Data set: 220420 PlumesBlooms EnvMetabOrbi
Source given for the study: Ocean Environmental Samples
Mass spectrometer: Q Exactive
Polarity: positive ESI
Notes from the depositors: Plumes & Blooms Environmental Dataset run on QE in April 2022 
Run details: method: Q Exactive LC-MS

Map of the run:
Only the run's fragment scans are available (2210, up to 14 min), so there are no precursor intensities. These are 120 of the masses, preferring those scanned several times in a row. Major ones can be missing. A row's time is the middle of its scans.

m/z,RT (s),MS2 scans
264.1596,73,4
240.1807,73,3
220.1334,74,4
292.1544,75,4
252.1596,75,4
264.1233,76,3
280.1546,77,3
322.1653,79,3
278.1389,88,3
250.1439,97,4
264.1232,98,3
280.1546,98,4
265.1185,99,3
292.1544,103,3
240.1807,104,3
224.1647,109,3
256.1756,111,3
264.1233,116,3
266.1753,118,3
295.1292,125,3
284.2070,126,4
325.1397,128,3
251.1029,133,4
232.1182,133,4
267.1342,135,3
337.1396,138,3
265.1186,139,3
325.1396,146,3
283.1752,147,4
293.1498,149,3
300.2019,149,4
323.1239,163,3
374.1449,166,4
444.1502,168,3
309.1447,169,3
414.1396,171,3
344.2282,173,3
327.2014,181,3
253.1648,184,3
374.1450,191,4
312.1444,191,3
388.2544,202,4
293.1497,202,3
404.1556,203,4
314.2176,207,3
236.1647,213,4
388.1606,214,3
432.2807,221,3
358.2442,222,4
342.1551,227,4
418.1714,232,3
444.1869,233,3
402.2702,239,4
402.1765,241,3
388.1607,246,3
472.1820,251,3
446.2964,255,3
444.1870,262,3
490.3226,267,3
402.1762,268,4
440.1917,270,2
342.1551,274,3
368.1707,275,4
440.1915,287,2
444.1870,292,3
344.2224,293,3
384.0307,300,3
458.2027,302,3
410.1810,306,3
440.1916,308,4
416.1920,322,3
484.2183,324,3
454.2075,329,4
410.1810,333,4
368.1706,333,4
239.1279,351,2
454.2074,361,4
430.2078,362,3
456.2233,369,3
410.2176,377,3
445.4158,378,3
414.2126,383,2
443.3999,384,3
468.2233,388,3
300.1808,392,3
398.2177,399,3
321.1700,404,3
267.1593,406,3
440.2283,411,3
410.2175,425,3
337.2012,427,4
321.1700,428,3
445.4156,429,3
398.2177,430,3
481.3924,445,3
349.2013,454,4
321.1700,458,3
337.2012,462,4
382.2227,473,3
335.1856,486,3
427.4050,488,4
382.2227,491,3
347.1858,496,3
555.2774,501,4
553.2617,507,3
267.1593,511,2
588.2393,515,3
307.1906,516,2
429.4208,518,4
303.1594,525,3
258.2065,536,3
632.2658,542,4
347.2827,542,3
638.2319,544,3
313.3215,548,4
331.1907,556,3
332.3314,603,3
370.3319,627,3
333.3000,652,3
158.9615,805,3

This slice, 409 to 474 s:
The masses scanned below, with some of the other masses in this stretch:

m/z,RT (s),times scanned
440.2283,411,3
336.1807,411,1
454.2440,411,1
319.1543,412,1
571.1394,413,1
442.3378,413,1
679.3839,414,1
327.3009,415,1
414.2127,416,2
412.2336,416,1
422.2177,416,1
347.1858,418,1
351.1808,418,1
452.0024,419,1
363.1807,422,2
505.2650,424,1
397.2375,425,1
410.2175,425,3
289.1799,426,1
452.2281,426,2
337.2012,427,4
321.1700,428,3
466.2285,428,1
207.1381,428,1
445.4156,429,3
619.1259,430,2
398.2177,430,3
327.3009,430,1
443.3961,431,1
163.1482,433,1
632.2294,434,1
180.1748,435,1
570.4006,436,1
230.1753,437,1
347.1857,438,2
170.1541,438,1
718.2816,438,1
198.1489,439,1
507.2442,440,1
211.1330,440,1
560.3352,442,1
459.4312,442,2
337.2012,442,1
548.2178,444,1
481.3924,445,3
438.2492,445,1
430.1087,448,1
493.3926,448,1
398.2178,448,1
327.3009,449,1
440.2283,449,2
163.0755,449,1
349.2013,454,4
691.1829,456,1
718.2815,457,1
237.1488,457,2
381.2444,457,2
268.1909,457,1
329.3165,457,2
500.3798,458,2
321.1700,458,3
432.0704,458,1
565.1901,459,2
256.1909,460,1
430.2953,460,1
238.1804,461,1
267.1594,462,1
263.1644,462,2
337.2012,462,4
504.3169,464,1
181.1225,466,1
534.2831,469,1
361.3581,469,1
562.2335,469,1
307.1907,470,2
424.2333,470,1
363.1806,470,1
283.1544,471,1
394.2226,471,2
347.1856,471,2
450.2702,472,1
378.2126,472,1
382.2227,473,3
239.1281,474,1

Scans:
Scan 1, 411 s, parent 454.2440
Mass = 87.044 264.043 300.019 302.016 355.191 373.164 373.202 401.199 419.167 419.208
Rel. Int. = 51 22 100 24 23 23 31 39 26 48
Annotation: Tentative composition C23H36NO8+. Estimated probability 0.56.
Fragment ions: 87.044 C4H7O2+ | 355.191 C22H27O4+ | 373.164 C21H25O6+ | 373.202 C22H29O5+ | 419.208 C23H31O7+ loss of H2O + NH3

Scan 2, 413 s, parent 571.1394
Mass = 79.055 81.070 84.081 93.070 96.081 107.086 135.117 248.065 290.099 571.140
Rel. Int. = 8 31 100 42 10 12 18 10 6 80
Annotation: Low-mass fragments fit 135.117 C10H15+, 107.086 C8H11+, 96.081 C6H10N+, 93.070 C7H9+, 84.081 C5H10N+, 81.070 C6H9+, 79.055 C6H7+. Commonly read as 84.081 (lysine or pipecolate immonium), though other structures fit. Formula: undetermined. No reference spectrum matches.

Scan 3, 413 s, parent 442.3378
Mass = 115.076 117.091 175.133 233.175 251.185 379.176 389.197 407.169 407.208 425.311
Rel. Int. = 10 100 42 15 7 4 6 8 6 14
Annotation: [M+NH4]+ of C21H44O8, probably PPG (7), CC(O)COC(C)COC(C)COC(C)COC(C)COC(C)COC(C)CO. Estimated probability 0.72. Likely class: Organooxygen compounds.
Chance of each structure for C21H44O8 [M+NH4]+: PPG (7), CC(O)COC(C)COC(C)COC(C)COC(C)COC(C)COC(C)CO, p=0.72 | CC(O)COCC(C)OCC(C)OCC(C)OCC(C)OCC(C)OCC(C)O, p=0.04 | not listed, p=0.24
Fragment ions: 115.076 C6H11O2+ | 117.091 C6H13O2+ | 175.133 C9H19O3+ | 233.175 C12H25O4+ | 251.185 C12H27O5+ | 425.311 C21H45O8+ loss of NH3

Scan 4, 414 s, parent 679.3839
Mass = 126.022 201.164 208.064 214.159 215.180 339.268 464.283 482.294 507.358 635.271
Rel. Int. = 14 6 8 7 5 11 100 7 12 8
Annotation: Likely formula C32H55NO11S ([M+NH4]+, ion C32H59N2O11S+).

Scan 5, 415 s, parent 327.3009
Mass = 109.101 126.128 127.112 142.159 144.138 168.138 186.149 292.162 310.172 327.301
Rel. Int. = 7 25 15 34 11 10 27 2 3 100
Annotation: Tentative composition C19H39N2O2+. Estimated probability 0.75.
Fragment ions: 109.101 C8H13+ | 126.128 C8H16N+ | 127.112 C8H15O+ | 142.159 C9H20N+ | 144.138 C8H18NO+ | 168.138 C10H18NO+ | 186.149 C10H20NO2+ | 327.301 C19H39N2O2+ (precursor)

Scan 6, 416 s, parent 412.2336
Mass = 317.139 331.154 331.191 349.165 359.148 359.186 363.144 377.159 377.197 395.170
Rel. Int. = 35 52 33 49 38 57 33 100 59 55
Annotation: Likely formula C21H30O7 ([M+NH4]+, ion C21H34NO7+). Estimated probability 0.93.
Fragment ions: 317.139 C18H21O5+ | 331.154 C19H23O5+ | 331.191 C20H27O4+ | 349.165 C19H25O6+ | 359.186 C21H27O5+ loss of 2 H2O + NH3 | 377.197 C21H29O6+ loss of H2O + NH3

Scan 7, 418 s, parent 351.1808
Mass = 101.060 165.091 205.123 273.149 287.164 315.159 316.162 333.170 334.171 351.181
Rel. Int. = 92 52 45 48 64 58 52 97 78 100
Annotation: Likely formula C19H26O6 ([M+H]+, ion C19H27O6+). Estimated probability 0.85.
Fragment ions: 101.060 C5H9O2+ | 165.091 C10H13O2+ | 205.123 C13H17O2+ | 273.149 C17H21O3+ loss of C2H6O3 | 287.164 C18H23O3+ loss of CH2O2 + H2O | 315.159 C19H23O4+ loss of 2 H2O | 333.170 C19H25O5+ loss of H2O | 351.181 C19H27O6+ (precursor)

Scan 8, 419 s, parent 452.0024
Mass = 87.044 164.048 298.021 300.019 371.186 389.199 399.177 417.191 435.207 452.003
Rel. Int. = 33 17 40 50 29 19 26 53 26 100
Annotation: Low-mass fragments fit 87.044 C4H7O2+. Formula: undetermined. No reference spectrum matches.

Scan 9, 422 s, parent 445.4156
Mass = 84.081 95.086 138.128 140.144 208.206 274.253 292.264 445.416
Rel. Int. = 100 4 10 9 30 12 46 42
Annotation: Likely formula C29H52N2O ([M+H]+, ion C29H53N2O+). Estimated probability 0.76.
Chance of each structure for C29H52N2O [M+H]+: CC(C)=CCNCCCCN(CC=C(C)C)CC1C(C)=CCC2C(C)(C)C(O)CCC12C, p=0.16 | not listed, p=0.84
Fragment ions: 84.081 C5H10N+ | 95.086 C7H11+ | 138.128 C9H16N+ | 140.144 C9H18N+ | 208.206 C14H26N+ | 274.253 C19H32N+ | 292.264 C19H34NO+ | 445.416 C29H53N2O+ (precursor)

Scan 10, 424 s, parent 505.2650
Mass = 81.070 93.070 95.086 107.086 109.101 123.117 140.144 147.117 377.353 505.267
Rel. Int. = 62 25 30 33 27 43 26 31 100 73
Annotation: Low-mass fragments fit 147.117 C11H15+, 140.144 C9H18N+, 123.117 C9H15+, 109.101 C8H13+, 107.086 C8H11+, 95.086 C7H11+, 93.070 C7H9+, 81.070 C6H9+. Formula: undetermined. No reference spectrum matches.

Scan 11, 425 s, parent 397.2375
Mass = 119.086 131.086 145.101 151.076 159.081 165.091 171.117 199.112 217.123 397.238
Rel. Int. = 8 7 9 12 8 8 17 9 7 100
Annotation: Composition C25H33O4+; not identified further. Estimated probability 1.00. Likely class: Prenol lipids.
Fragment ions: 119.086 C9H11+ | 131.086 C10H11+ | 145.101 C11H13+ | 151.076 C9H11O2+ | 159.081 C11H11O+ | 165.091 C10H13O2+ | 171.117 C13H15+ | 199.112 C14H15O+ | 217.123 C14H17O2+ | 397.238 C25H33O4+ (precursor)

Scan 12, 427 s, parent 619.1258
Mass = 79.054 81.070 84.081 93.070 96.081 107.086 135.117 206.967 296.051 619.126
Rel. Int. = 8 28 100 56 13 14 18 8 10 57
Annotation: Low-mass fragments fit 135.117 C10H15+, 107.086 C8H11+, 96.081 C6H10N+, 93.070 C7H9+, 84.081 C5H10N+, 81.070 C6H9+, 79.054 C6H7+. Commonly read as 84.081 (lysine or pipecolate immonium), though other structures fit. Formula: undetermined. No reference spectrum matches.

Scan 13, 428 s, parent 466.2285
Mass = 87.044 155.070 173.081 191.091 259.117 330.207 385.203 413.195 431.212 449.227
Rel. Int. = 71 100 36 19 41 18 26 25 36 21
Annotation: Composition C20H36NO11+; not identified further. Estimated probability 1.00.
Fragment ions: 87.044 C4H7O2+ | 155.070 C8H11O3+ | 173.081 C8H13O4+ | 191.091 C8H15O5+ | 259.117 C12H19O6+ | 449.227 C20H35NO10+•

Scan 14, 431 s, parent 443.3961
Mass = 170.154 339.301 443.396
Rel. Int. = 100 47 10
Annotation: Tentative formulas, best first: C24H51N4O3+ 0.66. If right, neutral C24H50N4O3, [M+H]+. Assuming C24H51N4O3+: fragment formulas: 339.301 C20H39N2O2+, 170.154 C10H20NO+. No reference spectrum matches.

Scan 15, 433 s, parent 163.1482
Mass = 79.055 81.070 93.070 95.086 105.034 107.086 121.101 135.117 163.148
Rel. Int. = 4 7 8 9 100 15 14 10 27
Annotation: Composition C12H19+; not identified further.

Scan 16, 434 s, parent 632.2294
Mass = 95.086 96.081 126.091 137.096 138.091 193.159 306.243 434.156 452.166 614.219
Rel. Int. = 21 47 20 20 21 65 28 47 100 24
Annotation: Precursor loses H2O to 614.219, C6H12O6 to 452.166. Low-mass fragments fit 138.091 C8H12NO+, 137.096 C9H13O+, 126.091 C7H12NO+, 96.081 C6H10N+, 95.086 C7H11+. Tentative formulas, best first: C26H38N3O15+ 0.15. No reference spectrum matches.

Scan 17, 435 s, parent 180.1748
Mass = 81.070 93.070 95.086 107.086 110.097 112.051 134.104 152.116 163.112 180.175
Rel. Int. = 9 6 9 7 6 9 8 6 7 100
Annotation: Composition C12H22N+; not identified further. Estimated probability 0.99.
Fragment ions: 81.070 C6H9+ loss of C6H13N | 93.070 C7H9+ loss of C5H13N | 95.086 C7H11+ loss of C5H11N | 107.086 C8H11+ loss of C4H11N | 110.097 C7H12N+ loss of C5H10 | 180.175 C12H22N+ (precursor)

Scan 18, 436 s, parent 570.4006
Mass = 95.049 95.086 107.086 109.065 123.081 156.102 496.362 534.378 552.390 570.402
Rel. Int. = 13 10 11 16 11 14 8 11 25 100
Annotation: Likely formula C31H55NO8 ([M+H]+, ion C31H56NO8+). This scan alone may not settle the call. Estimated probability 0.81.
Fragment ions: 95.049 C6H7O+ | 95.086 C7H11+ | 107.086 C8H11+ | 109.065 C7H9O+ | 123.081 C8H11O+ | 156.102 C8H14NO2+ | 534.378 C31H52NO6+ loss of 2 H2O | 552.390 C31H54NO7+ loss of H2O | 570.402 C31H56NO8+ (precursor)

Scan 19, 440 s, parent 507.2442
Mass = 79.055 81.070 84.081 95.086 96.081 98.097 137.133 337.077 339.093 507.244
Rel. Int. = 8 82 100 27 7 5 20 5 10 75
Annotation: Low-mass fragments fit 137.133 C10H17+, 96.081 C6H10N+, 95.086 C7H11+, 84.081 C5H10N+, 81.070 C6H9+, 79.055 C6H7+. Commonly read as 84.081 (lysine or pipecolate immonium), though other structures fit. Formula: undetermined. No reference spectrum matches.

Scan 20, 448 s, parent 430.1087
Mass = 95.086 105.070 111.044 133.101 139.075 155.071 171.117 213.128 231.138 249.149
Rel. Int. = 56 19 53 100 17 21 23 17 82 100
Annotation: Low-mass fragments fit 171.117 C13H15+, 155.071 C8H11O3+, 139.075 C8H11O2+, 133.101 C10H13+, 111.044 C6H7O2+, 105.070 C8H9+, 95.086 C7H11+. Formula: undetermined. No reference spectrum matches.

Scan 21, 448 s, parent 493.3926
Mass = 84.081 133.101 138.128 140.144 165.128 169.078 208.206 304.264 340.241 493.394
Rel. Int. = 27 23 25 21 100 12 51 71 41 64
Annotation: Low-mass fragments fit 165.128 C11H17O+, 140.144 C9H18N+, 138.128 C9H16N+, 133.101 C10H13+, 84.081 C5H10N+. Commonly read as 84.081 (lysine or pipecolate immonium), though other structures fit. Formula: undetermined. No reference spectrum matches.

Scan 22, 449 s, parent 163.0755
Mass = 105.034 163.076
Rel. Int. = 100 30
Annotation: Composition C10H11O2+; not identified further. Estimated probability 1.00.
Fragment ions: 105.034 C7H5O+ loss of C3H6O | 163.076 C10H11O2+ (precursor)

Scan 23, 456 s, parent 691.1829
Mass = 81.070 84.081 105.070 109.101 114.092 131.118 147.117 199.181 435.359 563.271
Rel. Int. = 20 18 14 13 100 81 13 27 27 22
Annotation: Low-mass fragments fit 147.117 C11H15+, 131.118 C6H15N2O+, 114.092 C6H12NO+, 109.101 C8H13+, 105.070 C8H9+, 84.081 C5H10N+, 81.070 C6H9+. Commonly read as 84.081 (lysine or pipecolate immonium), though other structures fit. Tentative formulas, best first: C27H35N2O19+ 0.25. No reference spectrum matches.

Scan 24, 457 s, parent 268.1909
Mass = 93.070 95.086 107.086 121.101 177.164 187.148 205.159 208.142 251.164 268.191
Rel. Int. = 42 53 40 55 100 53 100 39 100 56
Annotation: Composition C15H26NO3+; not identified further. Estimated probability 1.00.
Fragment ions: 93.070 C7H9+ | 95.086 C7H11+ | 107.086 C8H11+ | 121.101 C9H13+ | 177.164 C13H21+ loss of C2H5NO3 | 187.148 C14H19+ | 205.159 C14H21O+ loss of CH5NO2 | 251.164 C15H23O3+ loss of NH3 | 268.191 C15H26NO3+ (precursor)

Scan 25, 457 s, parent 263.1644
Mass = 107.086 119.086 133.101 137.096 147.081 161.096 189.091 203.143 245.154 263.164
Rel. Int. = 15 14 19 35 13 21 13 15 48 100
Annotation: Level 3: related to the [M+H-H2O]+ ion of Walleminone, C=C1CC(O)C(O)C(C)C(=O)CC2C1CC2(C)C, with +CO (+27.9949 Da). Ion formula C16H23O3+. The link is tentative.
Fragment ions: 107.086 C8H11+ | 119.086 C9H11+ | 133.101 C10H13+ | 137.096 C9H13O+ | 147.081 C10H11O+ | 161.096 C11H13O+ | 189.091 C12H13O2+ loss of C4H10O | 203.143 C14H19O+ loss of C2H4O2 | 245.154 C16H21O2+ loss of H2O | 263.164 C16H23O3+ (precursor)

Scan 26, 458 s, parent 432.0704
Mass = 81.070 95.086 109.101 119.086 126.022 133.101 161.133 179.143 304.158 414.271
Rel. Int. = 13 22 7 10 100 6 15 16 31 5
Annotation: Low-mass fragments fit 161.133 C12H17+, 133.101 C10H13+, 119.086 C9H11+, 109.101 C8H13+, 95.086 C7H11+, 81.070 C6H9+. Formula: undetermined. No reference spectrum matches.

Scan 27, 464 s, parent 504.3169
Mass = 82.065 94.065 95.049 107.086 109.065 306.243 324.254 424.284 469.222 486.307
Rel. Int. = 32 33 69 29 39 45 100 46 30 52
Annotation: Likely formula C25H45NO9 ([M+H]+, ion C25H46NO9+). Estimated probability 0.87.
Fragment ions: 82.065 C5H8N+ | 94.065 C6H8N+ | 95.049 C6H7O+ | 107.086 C8H11+ | 109.065 C7H9O+ | 306.243 C19H32NO2+ | 324.254 C19H34NO3+ | 486.307 C25H44NO8+ loss of H2O

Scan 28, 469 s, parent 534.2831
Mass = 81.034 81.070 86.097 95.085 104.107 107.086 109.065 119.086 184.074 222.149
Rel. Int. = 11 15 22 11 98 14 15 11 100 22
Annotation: Tentative formulas, best first: C25H45NO9P+ 0.59. If right, neutral C25H44NO9P, [M+H]+. Assuming C25H45NO9P+: assigned product ions: 222.149 C13H20NO2+, 184.074 C5H15NO4P+, 119.086 C9H11+, 109.065 C7H9O+, 107.086 C8H11+, 104.107 C5H14NO+, 95.085 C7H11+, 86.097 C5H12N+, 81.070 C6H9+, 81.034 C5H5O+. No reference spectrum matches.

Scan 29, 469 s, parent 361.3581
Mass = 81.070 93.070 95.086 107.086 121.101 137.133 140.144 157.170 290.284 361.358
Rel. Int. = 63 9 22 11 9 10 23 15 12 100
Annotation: Likely formula C24H44N2 ([M+H]+, ion C24H45N2+). Estimated probability 0.92.
Chance of each structure for C24H44N2 [M+H]+: CC(C)=CCCC(C)=CCCC(C)=CCN(CC=C(C)C)CCCCN (in silico), p=0.21 | not listed, p=0.79
Fragment ions: 81.070 C6H9+ | 93.070 C7H9+ | 95.086 C7H11+ | 107.086 C8H11+ | 121.101 C9H13+ | 137.133 C10H17+ | 140.144 C9H18N+ | 157.170 C9H21N2+ | 290.284 C20H36N+ loss of C4H9N | 361.358 C24H45N2+ (precursor)

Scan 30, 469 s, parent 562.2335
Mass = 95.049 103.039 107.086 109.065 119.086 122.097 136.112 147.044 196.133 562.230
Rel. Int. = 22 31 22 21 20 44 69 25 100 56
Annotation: Low-mass fragments fit 136.112 C9H14N+, 122.097 C8H12N+, 119.086 C9H11+, 109.065 C7H9O+, 107.086 C8H11+, 103.039 C4H7O3+, 95.049 C6H7O+. Tentative formulas, best first: C21H40NO16+ 0.29. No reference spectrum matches.

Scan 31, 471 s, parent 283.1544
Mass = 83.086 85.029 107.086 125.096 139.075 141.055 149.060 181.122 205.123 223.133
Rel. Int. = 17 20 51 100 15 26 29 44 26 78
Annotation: Likely formula C15H22O5 ([M+H]+, ion C15H23O5+). Estimated probability 0.89.
Fragment ions: 83.086 C6H11+ | 85.029 C4H5O2+ | 107.086 C8H11+ | 125.096 C8H13O+ | 139.075 C8H11O2+ | 141.055 C7H9O3+ | 149.060 C9H9O2+ | 181.122 C11H17O2+ | 205.123 C13H17O2+ loss of C2H6O3 | 223.133 C13H19O3+ loss of C2H4O2

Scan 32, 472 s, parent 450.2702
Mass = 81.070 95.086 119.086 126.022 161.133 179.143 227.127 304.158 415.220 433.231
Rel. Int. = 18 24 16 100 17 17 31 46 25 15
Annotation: Composition C21H40NO9+; not identified further. This scan alone may not settle the call.

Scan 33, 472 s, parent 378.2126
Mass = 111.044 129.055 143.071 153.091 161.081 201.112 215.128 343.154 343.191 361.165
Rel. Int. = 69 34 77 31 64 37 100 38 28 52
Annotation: Tentatively 9-[2-(5-carboxypentanoyloxy)ethoxy]-9-oxononanoic acid, O=C(O)CCCCCCCC(=O)OCCOC(=O)CCCCC(=O)O or a related isomer (C17H28O8, [M+NH4]+). Estimated probability 0.50.
Fragment ions: 111.044 C6H7O2+ | 129.055 C6H9O3+ | 143.071 C7H11O3+ | 153.091 C9H13O2+ | 161.081 C7H13O4+ | 201.112 C10H17O4+ | 215.128 C11H19O4+

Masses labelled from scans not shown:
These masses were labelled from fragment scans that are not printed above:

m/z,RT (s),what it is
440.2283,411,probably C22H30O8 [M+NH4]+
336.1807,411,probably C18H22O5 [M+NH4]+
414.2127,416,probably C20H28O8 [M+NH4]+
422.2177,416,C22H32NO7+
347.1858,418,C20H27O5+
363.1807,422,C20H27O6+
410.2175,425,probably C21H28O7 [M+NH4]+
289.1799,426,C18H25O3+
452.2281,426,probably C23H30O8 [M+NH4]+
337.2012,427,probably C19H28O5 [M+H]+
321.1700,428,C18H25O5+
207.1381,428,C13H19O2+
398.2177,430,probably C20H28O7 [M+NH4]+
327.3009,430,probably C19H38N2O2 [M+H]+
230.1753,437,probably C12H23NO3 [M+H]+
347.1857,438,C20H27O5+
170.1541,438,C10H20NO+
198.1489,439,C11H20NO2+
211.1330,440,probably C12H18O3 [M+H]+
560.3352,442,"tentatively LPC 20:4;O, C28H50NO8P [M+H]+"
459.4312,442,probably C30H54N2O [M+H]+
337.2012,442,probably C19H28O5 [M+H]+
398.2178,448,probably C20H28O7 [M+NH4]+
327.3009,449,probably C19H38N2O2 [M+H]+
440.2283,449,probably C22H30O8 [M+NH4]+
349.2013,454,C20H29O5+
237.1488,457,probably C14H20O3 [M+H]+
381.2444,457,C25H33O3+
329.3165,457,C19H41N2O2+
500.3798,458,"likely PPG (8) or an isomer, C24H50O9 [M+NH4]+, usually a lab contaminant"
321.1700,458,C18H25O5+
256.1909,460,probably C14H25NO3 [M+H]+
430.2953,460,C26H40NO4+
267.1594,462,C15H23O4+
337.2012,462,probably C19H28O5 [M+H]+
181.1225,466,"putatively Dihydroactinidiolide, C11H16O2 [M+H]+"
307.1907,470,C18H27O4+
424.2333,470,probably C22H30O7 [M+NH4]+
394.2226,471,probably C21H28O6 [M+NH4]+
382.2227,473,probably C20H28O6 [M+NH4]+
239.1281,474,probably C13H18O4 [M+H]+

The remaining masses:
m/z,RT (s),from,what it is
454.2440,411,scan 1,tentatively C23H36NO8+
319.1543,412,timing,probably [M+H]+ of the molecule that gives 336.1807 (C18H22O5)
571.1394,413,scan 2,unknown
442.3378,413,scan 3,"likely PPG (7), C21H44O8 [M+NH4]+, usually a lab contaminant"
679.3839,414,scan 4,probably C32H55NO11S [M+NH4]+
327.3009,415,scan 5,tentatively C19H39N2O2+
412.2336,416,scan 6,probably C21H30O7 [M+NH4]+
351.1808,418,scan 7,probably C19H26O6 [M+H]+
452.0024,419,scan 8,unknown
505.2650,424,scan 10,unknown
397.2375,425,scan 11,C25H33O4+
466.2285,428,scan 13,C20H36NO11+
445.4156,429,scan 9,probably C29H52N2O [M+H]+
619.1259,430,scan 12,unknown
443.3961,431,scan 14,unknown
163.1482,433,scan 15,probably C12H19+
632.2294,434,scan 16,unknown
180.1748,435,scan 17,C12H22N+
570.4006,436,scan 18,probably C31H55NO8 [M+H]+
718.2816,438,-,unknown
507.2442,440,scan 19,unknown
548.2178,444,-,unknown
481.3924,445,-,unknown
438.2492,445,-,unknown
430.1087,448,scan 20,unknown
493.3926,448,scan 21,unknown
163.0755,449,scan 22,C10H11O2+
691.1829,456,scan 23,unknown
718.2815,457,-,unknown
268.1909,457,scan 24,C15H26NO3+
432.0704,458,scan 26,unknown
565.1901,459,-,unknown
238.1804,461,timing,probably [M+H-H2O]+ of the molecule that gives 256.1909 (C14H25NO3)
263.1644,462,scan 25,C16H23O3+
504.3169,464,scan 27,probably C25H45NO9 [M+H]+
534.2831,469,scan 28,unknown
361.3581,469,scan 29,probably C24H44N2 [M+H]+
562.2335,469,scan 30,unknown
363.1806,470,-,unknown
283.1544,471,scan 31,probably C15H22O5 [M+H]+
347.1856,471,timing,probably [M+H-H2O]+ of the molecule that gives 382.2227 (C20H28O6)
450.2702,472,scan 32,probably C21H40NO9+
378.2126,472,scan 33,"tentatively 9-[2-(5-carboxypentanoyloxy)ethoxy]-9-oxononanoic acid or an isomer, C17H28O8 [M+NH4]+, usually a lab contaminant"

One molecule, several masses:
- At 411 s, 2 masses probably come from one molecule, C18H22O5: 336.1807 [M+NH4]+ and 319.1543 [M+H]+.
- At 460 s, 2 masses probably come from one molecule, C14H25NO3: 256.1909 [M+H]+ and 238.1804 [M+H-H2O]+.
- At 473 s, 2 masses probably come from one molecule, C20H28O6: 382.2227 [M+NH4]+ and 347.1856 [M+H-H2O]+.